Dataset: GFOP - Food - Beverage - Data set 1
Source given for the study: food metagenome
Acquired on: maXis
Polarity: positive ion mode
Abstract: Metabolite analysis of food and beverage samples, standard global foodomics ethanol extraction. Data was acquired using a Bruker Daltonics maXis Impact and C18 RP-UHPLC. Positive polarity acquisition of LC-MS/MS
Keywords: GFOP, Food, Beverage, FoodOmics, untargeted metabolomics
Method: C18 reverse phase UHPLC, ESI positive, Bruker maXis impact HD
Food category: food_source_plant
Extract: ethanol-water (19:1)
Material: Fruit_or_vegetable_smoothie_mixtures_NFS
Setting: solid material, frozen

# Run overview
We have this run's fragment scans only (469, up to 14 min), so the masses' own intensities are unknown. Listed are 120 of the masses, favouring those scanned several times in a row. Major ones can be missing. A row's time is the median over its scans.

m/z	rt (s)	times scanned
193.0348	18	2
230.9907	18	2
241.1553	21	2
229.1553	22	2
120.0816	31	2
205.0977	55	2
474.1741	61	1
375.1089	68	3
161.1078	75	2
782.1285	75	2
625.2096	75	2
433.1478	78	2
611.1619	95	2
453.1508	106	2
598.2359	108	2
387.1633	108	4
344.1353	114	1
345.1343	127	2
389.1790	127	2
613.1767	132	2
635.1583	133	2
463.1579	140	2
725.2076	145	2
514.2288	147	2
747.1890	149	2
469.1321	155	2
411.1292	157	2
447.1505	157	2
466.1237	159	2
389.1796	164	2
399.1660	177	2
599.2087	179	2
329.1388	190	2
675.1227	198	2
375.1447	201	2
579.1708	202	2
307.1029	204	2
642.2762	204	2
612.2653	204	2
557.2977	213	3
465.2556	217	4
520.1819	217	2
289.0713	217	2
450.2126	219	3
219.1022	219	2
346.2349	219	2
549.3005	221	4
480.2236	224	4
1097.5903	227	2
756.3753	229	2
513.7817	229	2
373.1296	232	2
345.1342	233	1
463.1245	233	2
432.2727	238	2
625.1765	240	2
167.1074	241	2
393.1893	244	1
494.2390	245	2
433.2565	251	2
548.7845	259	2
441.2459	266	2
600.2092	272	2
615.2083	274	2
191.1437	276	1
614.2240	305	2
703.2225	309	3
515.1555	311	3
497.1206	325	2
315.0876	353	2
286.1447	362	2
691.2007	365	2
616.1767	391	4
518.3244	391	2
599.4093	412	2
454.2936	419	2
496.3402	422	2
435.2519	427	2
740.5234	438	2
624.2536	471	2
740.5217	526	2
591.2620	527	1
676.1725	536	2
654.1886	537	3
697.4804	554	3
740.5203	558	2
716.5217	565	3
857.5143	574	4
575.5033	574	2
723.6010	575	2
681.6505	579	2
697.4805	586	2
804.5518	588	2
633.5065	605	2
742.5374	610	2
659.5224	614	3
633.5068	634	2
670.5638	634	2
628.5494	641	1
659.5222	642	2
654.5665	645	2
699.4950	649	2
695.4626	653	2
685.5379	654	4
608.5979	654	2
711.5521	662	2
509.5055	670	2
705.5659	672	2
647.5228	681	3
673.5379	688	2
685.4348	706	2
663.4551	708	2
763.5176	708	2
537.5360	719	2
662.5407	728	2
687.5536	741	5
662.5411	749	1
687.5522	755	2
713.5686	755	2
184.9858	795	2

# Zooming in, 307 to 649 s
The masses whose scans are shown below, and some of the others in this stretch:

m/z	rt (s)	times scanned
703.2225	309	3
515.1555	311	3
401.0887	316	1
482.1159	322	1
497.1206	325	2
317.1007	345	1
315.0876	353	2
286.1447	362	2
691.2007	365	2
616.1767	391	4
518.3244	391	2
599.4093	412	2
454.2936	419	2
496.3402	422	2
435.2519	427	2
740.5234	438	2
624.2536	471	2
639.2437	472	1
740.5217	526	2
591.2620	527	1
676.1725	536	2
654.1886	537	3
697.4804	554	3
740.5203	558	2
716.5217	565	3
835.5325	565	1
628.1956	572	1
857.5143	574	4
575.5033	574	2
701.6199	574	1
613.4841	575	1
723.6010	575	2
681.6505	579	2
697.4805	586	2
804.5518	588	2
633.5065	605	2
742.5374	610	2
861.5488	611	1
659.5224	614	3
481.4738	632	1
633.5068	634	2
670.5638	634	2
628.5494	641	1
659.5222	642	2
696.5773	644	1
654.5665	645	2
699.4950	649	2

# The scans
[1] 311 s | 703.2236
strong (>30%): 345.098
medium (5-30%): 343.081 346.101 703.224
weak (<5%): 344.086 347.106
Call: Ion formula C34H39O16+; adduct and structure open. Estimated probability 0.97. Class: Flavonoids.
Annotated peaks: 703.224 C34H39O16+ precursor; 345.098 C18H17O7+; 343.081 C18H15O7+

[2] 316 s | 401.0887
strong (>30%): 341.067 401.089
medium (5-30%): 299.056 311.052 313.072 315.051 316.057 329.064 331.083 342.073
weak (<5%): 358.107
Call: Neutral losses: C2H4O2 to 341.067. Tentative formulas, best first: C18H17ClF3N2O3+ 0.45. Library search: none.

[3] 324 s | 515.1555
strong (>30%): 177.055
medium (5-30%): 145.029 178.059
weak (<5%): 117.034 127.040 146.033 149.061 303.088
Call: Ion C26H27O11+, likely [M+H]+ of C26H26O11; structure open. Estimated probability 0.71. Class: Cinnamic acids and derivatives.
Annotated peaks: 177.055 C10H9O3+; 145.029 C9H5O2+; 127.040 C6H7O3+
Chance of each structure for C26H28O12 [M+H-H2O]+: COc1cc(C=CC(=O)OC2C(O)C(O)C(O)C(OC(=O)C=Cc3ccc(O)c(OC)c3)C2O)ccc1O: 9%; COc1cc(C=CC(=O)OC2C(O)C(O)C(OC(=O)C=Cc3ccc(O)c(OC)c3)C(O)C2O)ccc1O: 6%; none of these: 85%

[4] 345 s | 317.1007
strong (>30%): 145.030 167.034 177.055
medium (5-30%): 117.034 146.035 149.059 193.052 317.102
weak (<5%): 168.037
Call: Ion C17H17O6+, likely [M+H]+ of C17H16O6; structure open. Estimated probability 0.98.
Annotated peaks: 317.102 C17H17O6+ precursor; 177.055 C10H9O3+; 167.034 C8H7O4+; 145.030 C9H5O2+; 117.034 C8H5O+
Chance of each structure for C17H16O6 [M+H]+: COc1cc(O)c(C(=O)C=Cc2ccc(O)c(OC)c2)c(O)c1: 10%; Eriodictyol 7,3'-dimethyl ether, COc1cc(O)c2c(c1)OC(c1ccc(O)c(OC)c1)CC2=O: 8%; none of these: 82%

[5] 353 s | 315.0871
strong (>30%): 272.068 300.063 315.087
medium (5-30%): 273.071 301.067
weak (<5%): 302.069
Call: [M+H]+ of C17H14O6; best candidate, uncertain: Pilloin, COc1cc(O)c2c(=O)cc(-c3ccc(OC)c(O)c3)oc2c1. Estimated probability 0.70. Class: Flavonoids.
Annotated peaks: 315.087 C17H15O6+ precursor; 300.063 C16H12O6+•; 272.068 C15H12O5+•
Chance of each structure for C17H14O6 [M+H]+: Pilloin, COc1cc(O)c2c(=O)cc(-c3ccc(OC)c(O)c3)oc2c1: 70%; Velutin, COc1cc(O)c2c(=O)cc(-c3ccc(O)c(OC)c3)oc2c1: 8%; none of these: 22%

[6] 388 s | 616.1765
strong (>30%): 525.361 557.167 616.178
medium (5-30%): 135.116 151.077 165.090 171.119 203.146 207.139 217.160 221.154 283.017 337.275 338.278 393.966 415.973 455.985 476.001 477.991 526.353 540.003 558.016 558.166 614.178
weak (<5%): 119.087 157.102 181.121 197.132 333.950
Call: Small ions: 157.102 C12H13+, 119.087 C9H11+. No confident formula. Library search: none.

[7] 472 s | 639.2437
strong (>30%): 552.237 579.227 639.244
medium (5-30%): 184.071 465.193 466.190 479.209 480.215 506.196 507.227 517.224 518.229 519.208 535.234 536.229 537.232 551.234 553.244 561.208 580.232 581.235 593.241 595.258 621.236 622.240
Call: Ion C35H35N4O8+, likely [M+H]+ of C35H34N4O8; structure open. Estimated probability 0.93. Class: Tetrapyrroles and derivatives.
Annotated peaks: 639.244 C35H35N4O8+ precursor; 621.236 C35H33N4O7+; 595.258 C34H35N4O6+; 593.241 C34H33N4O6+; 580.232 C33H32N4O6+•; 579.227 C33H31N4O6+; 551.234 C32H31N4O5+; 519.208 C33H29NO5+•; 518.229 C29H32N3O6+; 507.227 C27H31N4O6+; 506.196 C27H28N3O7+; 480.215 C26H30N3O6+; 466.190 C26H28NO7+

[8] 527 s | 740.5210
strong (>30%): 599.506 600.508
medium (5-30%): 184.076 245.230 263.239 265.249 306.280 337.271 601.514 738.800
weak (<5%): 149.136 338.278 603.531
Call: Ion formula C41H75NO8P+; adduct and structure open. Estimated probability 1.00. Class: Glycerophospholipids.
Annotated peaks: 599.506 C39H67O4+; 306.280 C20H36NO+; 263.239 C18H31O+; 184.076 C12H10NO+

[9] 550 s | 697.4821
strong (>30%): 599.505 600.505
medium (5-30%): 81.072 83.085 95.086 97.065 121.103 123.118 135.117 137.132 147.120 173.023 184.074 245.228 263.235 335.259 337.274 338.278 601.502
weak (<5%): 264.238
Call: Ion C39H70O8P+, likely [M+H]+ of C39H69O8P; structure open. Estimated probability 0.95. Class: Glycerophospholipids.
Annotated peaks: 599.505 C39H67O4+; 337.274 C21H37O3+; 335.259 C21H35O3+; 245.228 C18H29+; 137.132 C10H17+; 135.117 C10H15+; 123.118 C9H15+; 97.065 C6H9O+; 95.086 C7H11+; 83.085 C6H11+

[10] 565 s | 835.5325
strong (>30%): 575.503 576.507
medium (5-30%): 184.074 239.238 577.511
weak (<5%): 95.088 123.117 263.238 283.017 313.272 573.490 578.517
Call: Tentatively the lipid PI 34:2 (C43H79O13P, [M+H]+). Estimated probability 0.64.
Annotated peaks: 575.503 C37H67O4+; 239.238 C16H31O+

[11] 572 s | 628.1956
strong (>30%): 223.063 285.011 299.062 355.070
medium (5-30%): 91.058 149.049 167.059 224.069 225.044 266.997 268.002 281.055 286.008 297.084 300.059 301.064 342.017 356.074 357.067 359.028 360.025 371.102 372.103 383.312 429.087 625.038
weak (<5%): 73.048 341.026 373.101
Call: Likely siloxane background ion. Estimated probability 0.95.

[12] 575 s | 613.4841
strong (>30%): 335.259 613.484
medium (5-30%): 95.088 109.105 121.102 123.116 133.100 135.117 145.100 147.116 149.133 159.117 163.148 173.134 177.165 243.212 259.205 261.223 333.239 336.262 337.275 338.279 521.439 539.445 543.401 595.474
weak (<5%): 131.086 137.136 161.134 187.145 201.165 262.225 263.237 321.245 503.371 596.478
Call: Ion C39H65O5+, likely [M+H]+ of C39H64O5; structure open. Estimated probability 0.92. Class: Glycerolipids.
Annotated peaks: 613.484 C39H65O5+ precursor; 595.474 C39H63O4+; 521.439 C36H57O2+; 337.275 C21H37O3+; 335.259 C21H35O3+; 321.245 C20H33O3+; 263.237 C18H31O+; 261.223 C18H29O+; 243.212 C18H27+; 201.165 C15H21+; 177.165 C13H21+; 173.134 C13H17+; 163.148 C12H19+; 159.117 C12H15+; 149.133 C11H17+; 135.117 C10H15+; 131.086 C10H11+; 121.102 C9H13+

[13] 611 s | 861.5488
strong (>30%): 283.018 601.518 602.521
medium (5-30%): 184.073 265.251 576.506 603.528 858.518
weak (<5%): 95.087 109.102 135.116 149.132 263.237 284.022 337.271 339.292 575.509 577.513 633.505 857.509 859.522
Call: Ion C45H82O13P+, likely [M+H]+ of C45H81O13P; structure open. Estimated probability 0.84.
Annotated peaks: 601.518 C39H69O4+; 575.509 C37H67O4+

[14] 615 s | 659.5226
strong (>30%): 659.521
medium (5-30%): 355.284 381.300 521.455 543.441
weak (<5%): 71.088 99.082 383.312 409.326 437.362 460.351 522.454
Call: Ion C39H72NaO6+, likely [M+Na]+ of C39H72O6; structure open. Estimated probability 0.77. Class: Glycerolipids. This scan alone may not settle the call.
Annotated peaks: 659.521 C39H72NaO6+ precursor; 543.441 C33H60NaO4+; 521.455 C31H62NaO4+; 99.082 C6H11O+

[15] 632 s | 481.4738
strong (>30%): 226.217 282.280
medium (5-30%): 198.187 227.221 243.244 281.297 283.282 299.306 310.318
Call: Ion C30H61N2O2+, likely [M+H]+ of C30H60N2O2; structure open. Estimated probability 0.97.
Annotated peaks: 299.306 C18H39N2O+; 282.280 C18H36NO+; 281.297 C18H37N2+; 243.244 C14H31N2O+; 226.217 C14H28NO+; 198.187 C12H24NO+
Chance of each structure for C30H60N2O2 [M+H]+: CCCCCCCCCCCCCCCC(=O)NCCNC(=O)CCCCCCCCCCC (in silico): 18%; none of these: 82%

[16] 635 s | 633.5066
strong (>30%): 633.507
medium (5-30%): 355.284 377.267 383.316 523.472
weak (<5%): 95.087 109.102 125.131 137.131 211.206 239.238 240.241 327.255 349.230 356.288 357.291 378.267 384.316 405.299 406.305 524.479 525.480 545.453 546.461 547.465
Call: Ion C37H70NaO6+, likely [M+Na]+ of C37H70O6; structure open. Estimated probability 1.00. Class: Glycerolipids.
Annotated peaks: 633.507 C37H70NaO6+ precursor; 405.299 C23H42NaO4+; 377.267 C21H38NaO4+; 327.255 C19H35O4+; 239.238 C16H31O+; 211.206 C14H27O+; 109.102 C8H13+

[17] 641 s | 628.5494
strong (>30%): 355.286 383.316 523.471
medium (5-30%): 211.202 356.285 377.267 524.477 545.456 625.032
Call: Ion formula probably C37H74NO6+.
Annotated peaks: 383.316 C23H43O4+; 355.286 C21H39O4+

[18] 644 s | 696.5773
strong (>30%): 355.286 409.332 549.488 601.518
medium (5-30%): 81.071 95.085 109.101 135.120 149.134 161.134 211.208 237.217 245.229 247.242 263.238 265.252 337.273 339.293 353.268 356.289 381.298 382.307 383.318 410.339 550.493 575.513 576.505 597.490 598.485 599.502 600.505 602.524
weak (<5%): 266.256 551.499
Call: Ion formula probably C41H78NO7+.
Annotated peaks: 598.485 C38H64NO4+; 597.490 C39H65O4+; 549.488 C35H65O4+; 409.332 C25H45O4+; 383.318 C23H43O4+; 355.286 C21H39O4+; 339.293 C24H37N+•; 337.273 C21H37O3+; 263.238 C18H31O+; 247.242 C18H31+; 245.229 C18H29+; 211.208 C14H27O+; 161.134 C12H17+; 95.085 C7H11+; 81.071 C6H9+

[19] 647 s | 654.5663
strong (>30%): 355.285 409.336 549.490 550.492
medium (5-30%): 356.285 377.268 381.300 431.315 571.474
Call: Ion formula probably C39H76NO6+.
Annotated peaks: 549.490 C35H65O4+; 381.300 C23H41O4+; 355.285 C21H39O4+

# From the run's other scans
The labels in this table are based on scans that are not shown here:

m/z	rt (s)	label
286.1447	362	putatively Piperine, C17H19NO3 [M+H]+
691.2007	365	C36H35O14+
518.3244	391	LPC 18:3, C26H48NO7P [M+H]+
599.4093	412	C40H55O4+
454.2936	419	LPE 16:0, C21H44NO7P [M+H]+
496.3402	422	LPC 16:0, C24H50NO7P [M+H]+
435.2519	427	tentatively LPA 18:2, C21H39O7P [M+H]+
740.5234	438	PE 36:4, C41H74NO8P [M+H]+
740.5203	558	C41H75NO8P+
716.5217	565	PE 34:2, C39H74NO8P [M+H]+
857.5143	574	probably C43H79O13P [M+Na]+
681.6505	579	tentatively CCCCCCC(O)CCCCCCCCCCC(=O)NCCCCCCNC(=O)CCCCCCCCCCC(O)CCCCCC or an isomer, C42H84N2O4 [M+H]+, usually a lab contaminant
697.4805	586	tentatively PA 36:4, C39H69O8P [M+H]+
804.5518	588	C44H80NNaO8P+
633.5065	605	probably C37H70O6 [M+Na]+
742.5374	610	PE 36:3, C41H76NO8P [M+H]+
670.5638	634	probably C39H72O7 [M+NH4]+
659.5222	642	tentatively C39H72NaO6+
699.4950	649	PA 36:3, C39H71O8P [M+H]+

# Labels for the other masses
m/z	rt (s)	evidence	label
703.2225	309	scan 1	C34H39O16+
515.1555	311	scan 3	probably C26H26O11 [M+H]+
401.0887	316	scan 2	not assigned
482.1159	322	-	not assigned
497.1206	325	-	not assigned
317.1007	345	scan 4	probably C17H16O6 [M+H]+
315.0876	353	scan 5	tentatively Pilloin, C17H14O6 [M+H]+
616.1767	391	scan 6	not assigned
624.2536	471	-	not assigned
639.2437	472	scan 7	probably C35H34N4O8 [M+H]+
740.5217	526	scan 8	C41H75NO8P+
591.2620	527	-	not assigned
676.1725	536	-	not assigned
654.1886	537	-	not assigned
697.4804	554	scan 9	probably C39H69O8P [M+H]+
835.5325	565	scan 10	tentatively PI 34:2, C43H79O13P [M+H]+
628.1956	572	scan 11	probably a siloxane background ion
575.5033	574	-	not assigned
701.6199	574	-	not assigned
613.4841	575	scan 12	probably C39H64O5 [M+H]+
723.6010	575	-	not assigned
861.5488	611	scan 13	probably C45H81O13P [M+H]+
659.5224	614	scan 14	probably C39H72O6 [M+Na]+
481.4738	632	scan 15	probably C30H60N2O2 [M+H]+
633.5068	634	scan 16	probably C37H70O6 [M+Na]+
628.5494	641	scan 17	tentatively C37H74NO6+
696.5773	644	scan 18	tentatively C41H78NO7+
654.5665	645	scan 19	tentatively C39H76NO6+